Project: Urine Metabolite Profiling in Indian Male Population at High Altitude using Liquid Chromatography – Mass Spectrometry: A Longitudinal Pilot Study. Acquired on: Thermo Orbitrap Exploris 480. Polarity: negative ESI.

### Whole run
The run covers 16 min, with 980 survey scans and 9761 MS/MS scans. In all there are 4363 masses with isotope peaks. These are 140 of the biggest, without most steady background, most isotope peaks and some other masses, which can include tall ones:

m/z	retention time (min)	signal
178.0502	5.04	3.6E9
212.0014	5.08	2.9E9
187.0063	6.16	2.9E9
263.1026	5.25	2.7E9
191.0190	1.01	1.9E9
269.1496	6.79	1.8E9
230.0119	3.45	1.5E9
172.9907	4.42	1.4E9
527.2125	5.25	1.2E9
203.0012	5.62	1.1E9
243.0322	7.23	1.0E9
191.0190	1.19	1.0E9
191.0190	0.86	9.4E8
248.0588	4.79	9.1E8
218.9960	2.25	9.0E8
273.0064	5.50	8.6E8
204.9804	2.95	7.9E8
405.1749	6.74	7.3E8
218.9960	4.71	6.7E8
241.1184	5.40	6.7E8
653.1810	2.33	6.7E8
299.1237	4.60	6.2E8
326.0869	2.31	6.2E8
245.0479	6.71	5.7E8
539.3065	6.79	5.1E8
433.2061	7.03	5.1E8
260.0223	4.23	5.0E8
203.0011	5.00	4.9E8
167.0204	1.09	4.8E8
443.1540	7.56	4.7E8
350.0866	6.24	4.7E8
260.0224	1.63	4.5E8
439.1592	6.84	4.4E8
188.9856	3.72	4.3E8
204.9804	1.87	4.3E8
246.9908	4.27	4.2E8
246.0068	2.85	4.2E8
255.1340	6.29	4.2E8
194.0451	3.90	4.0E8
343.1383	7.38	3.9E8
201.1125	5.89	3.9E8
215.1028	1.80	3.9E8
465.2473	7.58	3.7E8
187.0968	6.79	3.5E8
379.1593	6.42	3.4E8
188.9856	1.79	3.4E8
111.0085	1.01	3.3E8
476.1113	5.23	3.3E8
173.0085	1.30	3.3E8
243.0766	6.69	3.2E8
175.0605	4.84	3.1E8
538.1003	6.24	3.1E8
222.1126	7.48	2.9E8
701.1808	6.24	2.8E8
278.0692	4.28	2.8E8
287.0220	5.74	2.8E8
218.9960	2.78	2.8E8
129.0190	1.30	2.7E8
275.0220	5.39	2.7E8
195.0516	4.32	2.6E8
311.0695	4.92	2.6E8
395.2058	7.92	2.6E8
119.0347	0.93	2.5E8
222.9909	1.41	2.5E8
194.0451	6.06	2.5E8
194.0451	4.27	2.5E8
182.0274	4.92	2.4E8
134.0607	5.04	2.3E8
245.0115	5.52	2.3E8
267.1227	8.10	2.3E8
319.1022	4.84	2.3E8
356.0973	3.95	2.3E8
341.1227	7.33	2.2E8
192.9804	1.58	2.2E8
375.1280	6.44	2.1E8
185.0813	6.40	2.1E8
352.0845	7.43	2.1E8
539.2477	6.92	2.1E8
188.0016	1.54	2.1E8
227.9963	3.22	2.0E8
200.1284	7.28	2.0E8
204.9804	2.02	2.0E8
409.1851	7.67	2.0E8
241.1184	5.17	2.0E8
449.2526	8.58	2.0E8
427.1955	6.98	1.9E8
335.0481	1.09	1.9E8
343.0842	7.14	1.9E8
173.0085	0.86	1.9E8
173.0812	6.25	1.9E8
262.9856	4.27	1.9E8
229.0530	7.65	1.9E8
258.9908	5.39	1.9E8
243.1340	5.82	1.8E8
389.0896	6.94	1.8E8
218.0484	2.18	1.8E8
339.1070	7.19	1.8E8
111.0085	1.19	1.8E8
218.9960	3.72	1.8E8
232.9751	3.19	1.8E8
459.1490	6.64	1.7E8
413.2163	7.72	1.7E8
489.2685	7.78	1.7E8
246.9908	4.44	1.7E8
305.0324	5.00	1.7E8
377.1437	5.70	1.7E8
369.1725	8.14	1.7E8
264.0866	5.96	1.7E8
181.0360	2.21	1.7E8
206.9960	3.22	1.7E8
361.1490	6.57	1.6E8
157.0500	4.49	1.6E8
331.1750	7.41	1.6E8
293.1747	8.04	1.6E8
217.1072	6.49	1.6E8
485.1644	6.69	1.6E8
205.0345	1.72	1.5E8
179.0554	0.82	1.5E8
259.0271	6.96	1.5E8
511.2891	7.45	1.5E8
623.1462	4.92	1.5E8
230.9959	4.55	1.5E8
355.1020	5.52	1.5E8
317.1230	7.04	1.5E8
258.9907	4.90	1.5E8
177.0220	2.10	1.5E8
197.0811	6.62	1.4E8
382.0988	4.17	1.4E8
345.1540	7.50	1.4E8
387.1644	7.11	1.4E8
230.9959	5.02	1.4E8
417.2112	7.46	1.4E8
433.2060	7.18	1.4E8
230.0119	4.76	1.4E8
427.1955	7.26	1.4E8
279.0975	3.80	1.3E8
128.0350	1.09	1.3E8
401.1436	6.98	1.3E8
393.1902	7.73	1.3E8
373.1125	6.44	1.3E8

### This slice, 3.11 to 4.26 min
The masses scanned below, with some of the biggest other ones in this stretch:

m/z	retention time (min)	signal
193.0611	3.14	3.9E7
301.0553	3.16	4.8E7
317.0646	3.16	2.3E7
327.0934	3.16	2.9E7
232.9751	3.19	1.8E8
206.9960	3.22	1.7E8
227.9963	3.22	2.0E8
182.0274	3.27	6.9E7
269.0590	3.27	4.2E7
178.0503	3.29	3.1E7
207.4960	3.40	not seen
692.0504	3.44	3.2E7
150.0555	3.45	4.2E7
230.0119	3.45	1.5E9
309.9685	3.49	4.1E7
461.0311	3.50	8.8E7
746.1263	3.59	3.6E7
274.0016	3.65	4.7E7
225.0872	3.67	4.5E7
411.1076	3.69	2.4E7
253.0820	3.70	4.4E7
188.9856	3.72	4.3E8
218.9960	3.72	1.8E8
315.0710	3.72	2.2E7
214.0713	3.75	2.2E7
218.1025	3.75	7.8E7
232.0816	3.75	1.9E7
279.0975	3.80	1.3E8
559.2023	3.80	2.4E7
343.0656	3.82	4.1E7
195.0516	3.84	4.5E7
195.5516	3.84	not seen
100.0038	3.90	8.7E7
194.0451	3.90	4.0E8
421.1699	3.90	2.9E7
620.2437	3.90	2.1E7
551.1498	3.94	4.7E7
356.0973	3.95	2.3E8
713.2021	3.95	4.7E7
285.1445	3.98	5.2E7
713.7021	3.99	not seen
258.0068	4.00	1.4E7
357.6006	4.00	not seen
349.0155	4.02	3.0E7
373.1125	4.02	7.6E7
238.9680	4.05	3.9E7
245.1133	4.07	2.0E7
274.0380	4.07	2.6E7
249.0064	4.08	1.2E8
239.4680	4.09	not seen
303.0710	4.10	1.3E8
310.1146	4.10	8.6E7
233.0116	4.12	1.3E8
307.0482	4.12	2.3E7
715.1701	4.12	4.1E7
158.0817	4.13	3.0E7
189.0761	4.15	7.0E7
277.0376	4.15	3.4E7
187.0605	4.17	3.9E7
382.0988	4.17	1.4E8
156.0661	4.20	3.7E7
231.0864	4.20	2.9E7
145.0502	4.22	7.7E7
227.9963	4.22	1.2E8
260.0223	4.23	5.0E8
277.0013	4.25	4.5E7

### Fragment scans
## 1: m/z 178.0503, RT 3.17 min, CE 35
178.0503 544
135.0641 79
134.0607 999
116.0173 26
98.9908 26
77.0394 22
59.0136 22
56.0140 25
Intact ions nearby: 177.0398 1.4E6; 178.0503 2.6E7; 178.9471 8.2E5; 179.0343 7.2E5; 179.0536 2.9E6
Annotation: Composition C9H8NO3-; not identified further.
Peak assignments: 134.0607 = C8H8NO-; 178.0503 = C9H8NO3- precursor

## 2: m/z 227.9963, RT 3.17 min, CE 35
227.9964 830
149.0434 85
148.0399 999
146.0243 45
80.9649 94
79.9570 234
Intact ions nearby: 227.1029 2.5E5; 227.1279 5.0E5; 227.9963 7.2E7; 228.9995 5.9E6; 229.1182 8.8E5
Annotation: Ion C8H6NO5S-, likely [M-H]- of C8H7NO5S; structure open.
Structure candidates for C8H7NO5S [M-H]-, most likely first: (2-oxo-1,3-dihydroindol-5-yl) hydrogen sulfate, O=C1Cc2cc(OS(=O)(=O)O)ccc2N1, p=24%; (5-hydroxy-1H-indol-6-yl) hydrogen sulfate, O=S(=O)(O)Oc1cc2[nH]ccc2cc1O, p=6%; 5,6-dihydroxyindole-1-sulfonic acid, O=S(=O)(O)n1ccc2cc(O)c(O)cc21, p=5%; something else, p=65%
Peak assignments: 80.9649 = HO3S-; 148.0399 = C8H6NO2-; 227.9964 = C8H6NO5S- precursor

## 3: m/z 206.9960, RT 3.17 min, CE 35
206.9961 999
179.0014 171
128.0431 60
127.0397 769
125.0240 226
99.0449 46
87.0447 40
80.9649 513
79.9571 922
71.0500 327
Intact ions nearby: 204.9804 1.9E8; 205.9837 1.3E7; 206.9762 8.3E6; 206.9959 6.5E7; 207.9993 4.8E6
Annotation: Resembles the [M-H]- spectrum of Dobesilic acid (O=S(=O)(O)c1cc(O)ccc1O, m/z 188.9863); the precursor differs by +H2O. That gives C6H7O6S-. Suggests water added: a hydrated form, or a less dehydrated ion of the same compound. The scaffold is a hypothesis.
Peak assignments: 80.9649 = HO3S-; 87.0447 = C4H7O2-; 125.0240 = C6H5O3-; 127.0397 = C6H7O3-; 206.9961 = C6H7O6S- precursor

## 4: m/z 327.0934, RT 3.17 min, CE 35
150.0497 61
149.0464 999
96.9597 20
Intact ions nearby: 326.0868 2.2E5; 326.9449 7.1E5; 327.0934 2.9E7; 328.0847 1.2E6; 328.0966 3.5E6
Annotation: Composition C12H15N4O7-; not identified further.
Peak assignments: 149.0464 = C6H5N4O-

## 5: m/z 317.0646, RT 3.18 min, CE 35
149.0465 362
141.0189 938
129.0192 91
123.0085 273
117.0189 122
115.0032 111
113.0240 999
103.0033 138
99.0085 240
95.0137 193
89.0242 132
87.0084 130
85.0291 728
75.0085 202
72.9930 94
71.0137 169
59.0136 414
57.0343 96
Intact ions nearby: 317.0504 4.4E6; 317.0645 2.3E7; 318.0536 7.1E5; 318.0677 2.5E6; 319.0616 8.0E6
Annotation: Best ion formula, uncertain: C16H13O7-.
Peak assignments: 57.0343 = C3H5O-; 59.0136 = C2H3O2-; 71.0137 = C3H3O2-; 72.9930 = C2HO3-; 75.0085 = C2H3O3-; 85.0291 = C4H5O2-; 87.0084 = C3H3O3-; 89.0242 = C3H5O3-; 95.0137 = C5H3O2-; 99.0085 = C4H3O3-; 103.0033 = C3H3O4-; 113.0240 = C5H5O3-; 115.0032 = C4H3O4-; 117.0189 = C4H5O4-; 129.0192 = C5H5O4-; 141.0189 = C6H5O4-

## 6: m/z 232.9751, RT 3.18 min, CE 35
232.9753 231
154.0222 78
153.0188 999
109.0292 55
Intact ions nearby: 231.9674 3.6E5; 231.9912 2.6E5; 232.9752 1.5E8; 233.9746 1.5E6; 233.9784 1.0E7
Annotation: Ion C7H5O7S-, likely [M-H]- of C7H6O7S; structure open. Likely class: Organic sulfuric acids and derivatives.
Structure candidates for C7H6O7S [M-H]-, most likely first: 3,5-Dihydroxybenzoic acid sulfate, O=C(O)c1cc(O)cc(OS(=O)(=O)O)c1, p=37%; 4-Hydroxy-3-(sulfooxy)benzoic acid, O=C(O)c1ccc(O)c(OS(=O)(=O)O)c1, p=5%; O=C(O)c1ccc(OS(=O)(=O)O)c(O)c1, p=4%; something else, p=54%
Peak assignments: 109.0292 = C6H5O2-; 153.0188 = C7H5O4-; 232.9753 = C7H5O7S- precursor

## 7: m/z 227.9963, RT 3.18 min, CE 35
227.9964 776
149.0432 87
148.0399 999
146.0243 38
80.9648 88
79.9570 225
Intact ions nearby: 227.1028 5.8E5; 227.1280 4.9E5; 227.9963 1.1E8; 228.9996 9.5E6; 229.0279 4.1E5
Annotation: Ion C8H6NO5S-, likely [M-H]- of C8H7NO5S; structure open.
Structure candidates for C8H7NO5S [M-H]-, most likely first: (2-oxo-1,3-dihydroindol-5-yl) hydrogen sulfate, O=C1Cc2cc(OS(=O)(=O)O)ccc2N1, p=24%; (5-hydroxy-1H-indol-6-yl) hydrogen sulfate, O=S(=O)(O)Oc1cc2[nH]ccc2cc1O, p=6%; 5,6-dihydroxyindole-1-sulfonic acid, O=S(=O)(O)n1ccc2cc(O)c(O)cc21, p=5%; something else, p=65%
Peak assignments: 80.9648 = HO3S-; 148.0399 = C8H6NO2-; 227.9964 = C8H6NO5S- precursor

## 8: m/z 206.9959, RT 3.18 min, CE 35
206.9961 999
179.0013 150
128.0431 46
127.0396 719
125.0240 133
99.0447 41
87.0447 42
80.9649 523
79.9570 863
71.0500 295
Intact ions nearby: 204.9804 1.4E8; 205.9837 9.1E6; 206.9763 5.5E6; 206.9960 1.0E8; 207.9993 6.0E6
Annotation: Ion C6H7O6S-, likely [M-H]- of C6H8O6S; structure open.
Structure candidates for C6H8O6S [M-H]-, most likely first: furaneol sulfate, CC1=C(OS(=O)(=O)O)C(=O)C(C)O1, p=34%; 4.5-Dimethyl-3-hydroxy-2,5-dihydrofuran-2-one sulfate, CC1=C(OS(=O)(=O)O)C(=O)OC1C, p=5%; something else, p=61%
Peak assignments: 71.0500 = C4H7O-; 80.9649 = HO3S-; 87.0447 = C4H7O2-; 99.0447 = C5H7O2-; 125.0240 = C6H5O3-; 127.0396 = C6H7O3-; 179.0013 = C5H7O5S-; 206.9961 = C6H7O6S- precursor

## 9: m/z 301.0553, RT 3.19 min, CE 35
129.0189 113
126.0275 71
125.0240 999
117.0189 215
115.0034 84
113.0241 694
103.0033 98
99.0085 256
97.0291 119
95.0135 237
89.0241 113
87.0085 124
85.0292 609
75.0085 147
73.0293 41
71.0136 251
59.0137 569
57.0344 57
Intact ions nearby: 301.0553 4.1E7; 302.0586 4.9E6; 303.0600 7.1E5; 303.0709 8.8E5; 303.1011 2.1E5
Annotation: Ion C12H13O9-, likely [M-H]- of C12H14O9; structure open. Likely class: Organooxygen compounds.
Structure candidates for C12H14O9 [M-H]-, most likely first: O=C(O)C1OC(Oc2ccc(O)cc2O)C(O)C(O)C1O, p=11%; O=C(O)C1OC(Oc2cc(O)cc(O)c2)C(O)C(O)C1O, p=8%; Cc1occc(=O)c1OC1OC(C(=O)O)C(O)C(O)C1O (in silico), p=3%; something else, p=78%
Peak assignments: 57.0344 = C3H5O-; 59.0137 = C2H3O2-; 71.0136 = C3H3O2-; 73.0293 = C3H5O2-; 75.0085 = C2H3O3-; 85.0292 = C4H5O2-; 87.0085 = C3H3O3-; 89.0241 = C3H5O3-; 95.0135 = C5H3O2-; 97.0291 = C5H5O2-; 99.0085 = C4H3O3-; 103.0033 = C3H3O4-; 113.0241 = C5H5O3-; 115.0034 = C4H3O4-; 117.0189 = C4H5O4-; 125.0240 = C6H5O3-; 129.0189 = C5H5O4-

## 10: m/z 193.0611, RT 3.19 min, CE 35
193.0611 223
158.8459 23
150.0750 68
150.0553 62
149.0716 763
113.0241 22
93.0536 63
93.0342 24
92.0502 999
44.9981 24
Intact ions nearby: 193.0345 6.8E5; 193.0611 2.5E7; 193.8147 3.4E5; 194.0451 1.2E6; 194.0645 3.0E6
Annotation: Ion C9H9N2O3-, likely [M-H]- of C9H10N2O3; structure open.
Peak assignments: 92.0502 = C6H6N-; 149.0716 = C8H9N2O-; 150.0553 = C8H8NO2-; 193.0611 = C9H9N2O3- precursor

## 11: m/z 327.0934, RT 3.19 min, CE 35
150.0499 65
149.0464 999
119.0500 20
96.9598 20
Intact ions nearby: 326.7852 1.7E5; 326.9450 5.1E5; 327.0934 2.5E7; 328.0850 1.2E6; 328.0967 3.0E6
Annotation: Composition C12H15N4O7-; not identified further.
Peak assignments: 149.0464 = C6H5N4O-

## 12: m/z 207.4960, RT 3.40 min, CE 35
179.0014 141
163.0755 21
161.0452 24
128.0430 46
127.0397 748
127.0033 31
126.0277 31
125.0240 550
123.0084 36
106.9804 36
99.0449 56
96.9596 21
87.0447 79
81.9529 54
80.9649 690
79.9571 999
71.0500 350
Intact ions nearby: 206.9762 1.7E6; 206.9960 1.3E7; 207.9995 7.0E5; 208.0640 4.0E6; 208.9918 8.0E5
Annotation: No annotation.

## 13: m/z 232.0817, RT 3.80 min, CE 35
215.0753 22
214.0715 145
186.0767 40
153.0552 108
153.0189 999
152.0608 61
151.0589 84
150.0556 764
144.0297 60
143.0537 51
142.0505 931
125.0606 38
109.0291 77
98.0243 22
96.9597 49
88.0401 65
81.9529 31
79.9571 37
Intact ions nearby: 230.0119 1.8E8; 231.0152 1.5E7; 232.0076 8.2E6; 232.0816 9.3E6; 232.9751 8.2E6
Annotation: Ion C9H14NO6-, likely [M-H]- of C9H15NO6; structure open. Likely class: Carboxylic acids and derivatives. The spectrum may be mixed.
Peak assignments: 88.0401 = C3H6NO2-; 109.0291 = C6H5O2-; 142.0505 = C6H8NO3-; 144.0297 = C5H6NO4-; 150.0556 = C8H8NO2-; 153.0189 = C7H5O4-; 153.0552 = C8H9O3-; 186.0767 = C8H12NO4-; 214.0715 = C9H12NO5-

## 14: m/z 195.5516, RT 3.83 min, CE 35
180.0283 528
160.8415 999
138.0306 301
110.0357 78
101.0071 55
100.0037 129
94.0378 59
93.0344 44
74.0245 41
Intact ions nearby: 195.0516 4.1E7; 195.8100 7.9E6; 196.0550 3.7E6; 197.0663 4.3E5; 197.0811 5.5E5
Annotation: No annotation.

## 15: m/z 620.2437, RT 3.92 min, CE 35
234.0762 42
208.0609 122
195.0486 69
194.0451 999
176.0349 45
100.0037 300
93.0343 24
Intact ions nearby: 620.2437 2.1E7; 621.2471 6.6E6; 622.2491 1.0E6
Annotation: Candidate ion formulas, none certain: C29H38N3O12-, score 0.57. If right, neutral C29H39N3O12, [M-H]-. Under C29H38N3O12-: fragment formulas: 234.0762 C12H12NO4-, 208.0609 C10H10NO4-, 194.0451 C9H8NO4-, 176.0349 C9H6NO3-, 100.0037 C3H2NO3-.

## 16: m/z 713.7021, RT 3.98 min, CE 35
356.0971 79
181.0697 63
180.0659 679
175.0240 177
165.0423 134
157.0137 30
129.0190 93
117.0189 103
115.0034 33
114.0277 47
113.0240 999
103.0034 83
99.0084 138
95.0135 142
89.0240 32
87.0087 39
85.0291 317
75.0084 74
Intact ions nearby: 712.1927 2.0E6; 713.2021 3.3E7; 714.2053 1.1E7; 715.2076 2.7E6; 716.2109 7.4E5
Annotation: Fragments with one fitting formula: 129.0190 C5H5O4-, 117.0189 C4H5O4-, 113.0240 C5H5O3-, 103.0034 C3H3O4-, 99.0084 C4H3O3-, 95.0135 C5H3O2-, 85.0291 C4H5O2-, 75.0084 C2H3O3-. Often a marker: 113.0240 (hexuronic acid or hexose fragment); isomers are possible.

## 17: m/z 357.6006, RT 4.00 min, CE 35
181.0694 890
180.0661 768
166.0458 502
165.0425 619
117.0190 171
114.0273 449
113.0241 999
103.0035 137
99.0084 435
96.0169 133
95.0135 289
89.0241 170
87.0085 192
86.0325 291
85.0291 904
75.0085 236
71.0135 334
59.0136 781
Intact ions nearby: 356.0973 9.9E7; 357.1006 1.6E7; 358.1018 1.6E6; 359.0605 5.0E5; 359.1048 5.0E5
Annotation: Fragments with one fitting formula: 117.0190 C4H5O4-, 113.0241 C5H5O3-, 103.0035 C3H3O4-, 99.0084 C4H3O3-, 95.0135 C5H3O2-, 89.0241 C3H5O3-, 87.0085 C3H3O3-, 85.0291 C4H5O2-, 75.0085 C2H3O3-, 71.0135 C3H3O2-, 59.0136 C2H3O2-. Often a marker: 113.0241 (hexuronic acid or hexose fragment), 89.0241 (lactate); isomers are possible.

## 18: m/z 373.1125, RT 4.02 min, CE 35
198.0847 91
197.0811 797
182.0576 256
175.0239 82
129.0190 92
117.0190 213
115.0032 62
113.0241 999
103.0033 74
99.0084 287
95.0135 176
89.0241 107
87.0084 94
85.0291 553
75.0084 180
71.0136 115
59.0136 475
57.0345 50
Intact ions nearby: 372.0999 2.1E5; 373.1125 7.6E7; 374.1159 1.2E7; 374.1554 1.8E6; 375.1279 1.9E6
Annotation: Ion C16H21O10-, likely [M-H]- of C16H22O10; structure open. Likely class: Organooxygen compounds.
Peak assignments: 57.0345 = C3H5O-; 59.0136 = C2H3O2-; 71.0136 = C3H3O2-; 75.0084 = C2H3O3-; 85.0291 = C4H5O2-; 87.0084 = C3H3O3-; 89.0241 = C3H5O3-; 95.0135 = C5H3O2-; 99.0084 = C4H3O3-; 103.0033 = C3H3O4-; 113.0241 = C5H5O3-; 115.0032 = C4H3O4-; 117.0190 = C4H5O4-; 129.0190 = C5H5O4-; 175.0239 = C6H7O6-; 182.0576 = C9H10O4-•; 197.0811 = C10H13O4-

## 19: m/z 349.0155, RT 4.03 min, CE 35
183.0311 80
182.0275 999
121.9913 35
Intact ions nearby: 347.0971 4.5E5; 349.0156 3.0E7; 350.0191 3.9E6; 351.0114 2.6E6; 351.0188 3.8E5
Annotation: Ion C11H13N2O7S2-, likely [M-H]- of C11H14N2O7S2; structure open. Likely class: Carboxylic acids and derivatives.
Structure candidates for C11H14N2O7S2 [M-H]-, most likely first: CC(=O)Nc1ccc(OS(=O)(=O)O)c(SCC(N)C(=O)O)c1 (in silico), p=16%; NC(CSC(Cc1ccc(OS(=O)(=O)O)cc1)=NO)C(=O)O (in silico), p=3%; something else, p=81%
Peak assignments: 182.0275 = C8H8NO2S-

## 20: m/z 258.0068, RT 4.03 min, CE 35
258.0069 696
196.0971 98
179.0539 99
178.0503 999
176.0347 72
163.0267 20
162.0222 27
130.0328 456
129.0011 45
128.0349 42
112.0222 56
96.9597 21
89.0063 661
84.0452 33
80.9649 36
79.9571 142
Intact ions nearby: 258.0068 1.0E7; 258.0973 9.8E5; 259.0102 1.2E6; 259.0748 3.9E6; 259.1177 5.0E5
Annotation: Ion C9H8NO6S-, likely [M-H]- of C9H9NO6S; structure open.
Peak assignments: 89.0063 = C3H5OS-; 112.0222 = C5H6NS-; 128.0349 = C5H6NO3-; 129.0011 = C5H5O2S-; 176.0347 = C9H6NO3-; 178.0503 = C9H8NO3-; 258.0069 = C9H8NO6S- precursor

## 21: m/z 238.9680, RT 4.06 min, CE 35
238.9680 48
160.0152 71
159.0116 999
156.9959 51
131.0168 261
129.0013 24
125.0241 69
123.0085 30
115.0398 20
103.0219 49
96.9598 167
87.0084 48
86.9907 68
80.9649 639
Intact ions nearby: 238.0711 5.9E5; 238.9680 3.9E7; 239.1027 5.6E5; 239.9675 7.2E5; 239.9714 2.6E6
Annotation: Ion C6H7O6S2-, likely [M-H]- of C6H8O6S2; structure open.
Peak assignments: 80.9649 = HO3S-; 86.9907 = C3H3OS-; 87.0084 = C3H3O3-; 96.9598 = HO4S-; 103.0219 = C4H7OS-; 125.0241 = C6H5O3-; 131.0168 = C5H7O2S-; 156.9959 = C6H5O3S-; 159.0116 = C6H7O3S-; 238.9680 = C6H7O6S2- precursor

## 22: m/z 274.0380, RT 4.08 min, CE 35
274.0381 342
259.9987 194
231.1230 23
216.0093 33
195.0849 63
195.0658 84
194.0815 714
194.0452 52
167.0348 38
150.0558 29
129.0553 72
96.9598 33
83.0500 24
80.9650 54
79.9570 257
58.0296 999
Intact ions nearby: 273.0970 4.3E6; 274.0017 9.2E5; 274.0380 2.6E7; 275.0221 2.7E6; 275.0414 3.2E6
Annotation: Ion C10H12NO6S-, likely [M-H]- of C10H13NO6S; structure open. Likely class: Organic sulfuric acids and derivatives.
Structure candidates for C10H13NO6S [M-H]-, most likely first: COc1cc(CNC(C)=O)ccc1OS(=O)(=O)O (in silico), p=15%; something else, p=85%
Peak assignments: 58.0296 = C2H4NO-; 80.9650 = HO3S-; 129.0553 = C6H9O3-; 194.0452 = C9H8NO4-; 194.0815 = C10H12NO3-; 195.0658 = C10H11O4-; 274.0381 = C10H12NO6S- precursor

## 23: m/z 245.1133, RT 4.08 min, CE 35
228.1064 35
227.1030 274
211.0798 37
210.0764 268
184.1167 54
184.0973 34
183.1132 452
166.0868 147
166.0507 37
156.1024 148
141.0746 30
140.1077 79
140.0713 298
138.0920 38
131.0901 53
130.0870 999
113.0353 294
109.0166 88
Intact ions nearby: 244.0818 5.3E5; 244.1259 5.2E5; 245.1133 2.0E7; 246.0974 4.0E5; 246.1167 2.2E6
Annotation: Ion C10H17N2O5-, likely [M-H]- of C10H18N2O5; structure open. Likely class: Carboxylic acids and derivatives.
Structure candidates for C10H18N2O5 [M-H]-, most likely first: aspartylleucine, CC(C)CC(NC(=O)C(N)CC(=O)O)C(=O)O, p=16%; Asp-Ile, CCC(C)C(NC(=O)C(N)CC(=O)O)C(=O)O, p=14%; something else, p=70%
Peak assignments: 113.0353 = C4H5N2O2-; 130.0870 = C6H12NO2-; 140.0713 = C7H10NO2-; 140.1077 = C8H14NO-; 156.1024 = C8H14NO2-; 166.0868 = C9H12NO2-; 183.1132 = C9H15N2O2-; 210.0764 = C10H12NO4-; 227.1030 = C10H15N2O4-

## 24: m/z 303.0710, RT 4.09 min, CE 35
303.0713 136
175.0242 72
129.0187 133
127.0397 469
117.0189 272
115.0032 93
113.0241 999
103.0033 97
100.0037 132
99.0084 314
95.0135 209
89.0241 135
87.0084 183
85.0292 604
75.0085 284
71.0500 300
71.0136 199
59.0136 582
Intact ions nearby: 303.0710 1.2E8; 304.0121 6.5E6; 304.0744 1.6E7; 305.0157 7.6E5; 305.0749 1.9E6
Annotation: Ion C12H15O9-, likely [M-H]- of C12H16O9; structure open. Likely class: Organooxygen compounds.
Structure candidates for C12H16O9 [M-H]-, most likely first: CC1=C(OC2OC(C(=O)O)C(O)C(O)C2O)C(=O)C(C)O1 (in silico), p=16%; something else, p=84%
Peak assignments: 59.0136 = C2H3O2-; 71.0136 = C3H3O2-; 71.0500 = C4H7O-; 75.0085 = C2H3O3-; 85.0292 = C4H5O2-; 87.0084 = C3H3O3-; 89.0241 = C3H5O3-; 95.0135 = C5H3O2-; 99.0084 = C4H3O3-; 103.0033 = C3H3O4-; 113.0241 = C5H5O3-; 115.0032 = C4H3O4-; 117.0189 = C4H5O4-; 127.0397 = C6H7O3-; 129.0187 = C5H5O4-; 175.0242 = C6H7O6-; 303.0713 = C12H15O9- precursor

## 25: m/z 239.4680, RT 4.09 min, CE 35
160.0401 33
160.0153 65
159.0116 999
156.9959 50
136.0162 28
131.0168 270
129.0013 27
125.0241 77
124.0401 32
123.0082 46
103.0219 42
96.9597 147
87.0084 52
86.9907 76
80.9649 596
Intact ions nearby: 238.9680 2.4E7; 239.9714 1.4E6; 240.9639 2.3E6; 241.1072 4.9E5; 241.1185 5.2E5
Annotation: Unassigned.

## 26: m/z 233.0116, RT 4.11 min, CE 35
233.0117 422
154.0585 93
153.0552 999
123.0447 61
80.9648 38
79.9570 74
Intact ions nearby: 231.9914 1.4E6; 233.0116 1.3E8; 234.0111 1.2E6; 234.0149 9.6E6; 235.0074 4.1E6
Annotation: Ion C8H9O6S-, likely [M-H]- of C8H10O6S; structure open. Likely class: Organic sulfuric acids and derivatives.
Structure candidates for C8H10O6S [M-H]-, most likely first: (2,6-dimethoxyphenyl)oxidanesulfonic acid, COc1cccc(OC)c1OS(=O)(=O)O, p=19%; (2,3-dimethoxyphenyl) hydrogen sulfate, COc1cccc(OS(=O)(=O)O)c1OC, p=10%; something else, p=71%
Peak assignments: 123.0447 = C7H7O2-; 153.0552 = C8H9O3-; 233.0117 = C8H9O6S- precursor

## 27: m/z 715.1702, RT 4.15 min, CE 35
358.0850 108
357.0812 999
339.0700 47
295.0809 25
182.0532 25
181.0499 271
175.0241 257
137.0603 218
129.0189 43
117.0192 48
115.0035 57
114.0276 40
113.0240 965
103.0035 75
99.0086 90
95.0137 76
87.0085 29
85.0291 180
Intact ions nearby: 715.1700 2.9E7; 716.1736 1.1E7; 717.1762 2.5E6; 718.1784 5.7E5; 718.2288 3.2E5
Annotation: Composition C30H35O20-; not identified further.
Peak assignments: 85.0291 = C4H5O2-; 95.0137 = C5H3O2-; 99.0086 = C4H3O3-; 103.0035 = C3H3O4-; 113.0240 = C5H5O3-; 115.0035 = C4H3O4-; 117.0192 = C4H5O4-; 129.0189 = C5H5O4-; 137.0603 = C8H9O2-; 175.0241 = C6H7O6-; 181.0499 = C9H9O4-; 357.0812 = C15H17O10-

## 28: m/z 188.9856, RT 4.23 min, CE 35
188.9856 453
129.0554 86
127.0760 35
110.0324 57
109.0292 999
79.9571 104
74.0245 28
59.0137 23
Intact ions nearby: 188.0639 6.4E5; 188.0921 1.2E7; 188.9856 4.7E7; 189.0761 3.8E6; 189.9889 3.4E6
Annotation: Ion C6H5O5S-, likely [M-H]- of C6H6O5S; structure open.
Structure candidates for C6H6O5S [M-H]-, most likely first: Pyrocatechol sulfate, O=S(=O)(O)Oc1ccccc1O, p=7%; resorcinol sulfate, O=S(=O)(O)Oc1cccc(O)c1, p=7%; Quinol sulfate, O=S(=O)(O)Oc1ccc(O)cc1, p=4%; something else, p=82%
Peak assignments: 109.0292 = C6H5O2-; 188.9856 = C6H5O5S- precursor

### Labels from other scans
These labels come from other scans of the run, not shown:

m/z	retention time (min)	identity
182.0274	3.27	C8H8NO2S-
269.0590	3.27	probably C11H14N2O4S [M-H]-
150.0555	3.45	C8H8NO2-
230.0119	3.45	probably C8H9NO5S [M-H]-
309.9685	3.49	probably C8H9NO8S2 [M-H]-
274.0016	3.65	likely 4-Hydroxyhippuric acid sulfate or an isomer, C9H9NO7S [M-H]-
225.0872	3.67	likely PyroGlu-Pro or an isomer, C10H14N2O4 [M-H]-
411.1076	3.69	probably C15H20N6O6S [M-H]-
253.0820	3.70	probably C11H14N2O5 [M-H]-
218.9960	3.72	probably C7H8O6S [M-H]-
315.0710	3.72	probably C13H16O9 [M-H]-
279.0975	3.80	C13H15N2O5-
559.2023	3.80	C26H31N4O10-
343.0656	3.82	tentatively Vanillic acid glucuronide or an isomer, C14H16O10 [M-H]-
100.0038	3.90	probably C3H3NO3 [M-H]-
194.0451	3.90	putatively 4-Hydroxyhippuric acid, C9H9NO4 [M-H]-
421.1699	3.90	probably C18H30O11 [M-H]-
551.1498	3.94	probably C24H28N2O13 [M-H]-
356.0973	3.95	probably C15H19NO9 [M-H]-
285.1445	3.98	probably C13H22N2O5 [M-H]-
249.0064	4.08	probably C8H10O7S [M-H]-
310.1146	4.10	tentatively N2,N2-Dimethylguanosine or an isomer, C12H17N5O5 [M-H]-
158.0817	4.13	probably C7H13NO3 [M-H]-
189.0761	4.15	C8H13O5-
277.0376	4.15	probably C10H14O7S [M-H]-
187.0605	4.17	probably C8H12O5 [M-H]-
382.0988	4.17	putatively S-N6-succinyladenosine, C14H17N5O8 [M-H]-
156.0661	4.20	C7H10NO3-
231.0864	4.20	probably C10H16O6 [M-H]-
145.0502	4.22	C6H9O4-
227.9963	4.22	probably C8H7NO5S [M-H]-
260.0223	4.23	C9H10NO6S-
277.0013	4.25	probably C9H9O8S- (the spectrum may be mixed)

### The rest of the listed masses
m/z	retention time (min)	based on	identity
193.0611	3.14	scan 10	probably C9H10N2O3 [M-H]-
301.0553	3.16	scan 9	probably C12H14O9 [M-H]-
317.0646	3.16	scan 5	tentatively C16H13O7-
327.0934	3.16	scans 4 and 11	C12H15N4O7-
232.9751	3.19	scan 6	probably C7H6O7S [M-H]-
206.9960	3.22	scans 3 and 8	probably C6H8O6S [M-H]-
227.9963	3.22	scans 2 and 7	probably C8H7NO5S [M-H]-
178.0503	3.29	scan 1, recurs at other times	C9H8NO3- (perhaps background, or a peak's tail)
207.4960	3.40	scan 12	not assigned
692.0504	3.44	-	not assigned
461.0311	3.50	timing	probably [2M-H]- of the molecule that gives 230.0119 (C8H9NO5S)
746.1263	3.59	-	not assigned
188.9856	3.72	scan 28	probably C6H6O5S [M-H]-
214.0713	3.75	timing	probably [M-H-H2O]- of the molecule that gives 232.0816 (C9H15NO6)
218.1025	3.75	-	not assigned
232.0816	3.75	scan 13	probably C9H15NO6 [M-H]- (the spectrum may be mixed)
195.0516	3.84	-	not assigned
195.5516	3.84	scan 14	not assigned
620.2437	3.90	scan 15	not assigned
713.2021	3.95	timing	probably [2M-H]- of the molecule that gives 356.0973 (C15H19NO9)
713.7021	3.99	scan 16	not assigned
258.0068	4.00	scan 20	probably C9H9NO6S [M-H]-
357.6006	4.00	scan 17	not assigned
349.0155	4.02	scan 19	probably C11H14N2O7S2 [M-H]-
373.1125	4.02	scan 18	probably C16H22O10 [M-H]-
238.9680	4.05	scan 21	probably C6H8O6S2 [M-H]-
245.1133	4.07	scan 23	probably C10H18N2O5 [M-H]-
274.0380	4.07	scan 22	probably C10H13NO6S [M-H]-
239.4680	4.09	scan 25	not assigned
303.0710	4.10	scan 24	probably C12H16O9 [M-H]-
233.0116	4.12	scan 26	probably C8H10O6S [M-H]-
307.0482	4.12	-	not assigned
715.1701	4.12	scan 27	C30H35O20-

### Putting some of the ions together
- At 3.45 min, 2 masses probably come from one molecule, C8H9NO5S: 230.0119 [M-H]- and 461.0311 [2M-H]-.
- At 3.75 min, 2 masses probably come from one molecule, C9H15NO6: 232.0816 [M-H]- and 214.0713 [M-H-H2O]-.
- At 3.95 min, 2 masses probably come from one molecule, C15H19NO9: 356.0973 [M-H]- and 713.2021 [2M-H]-.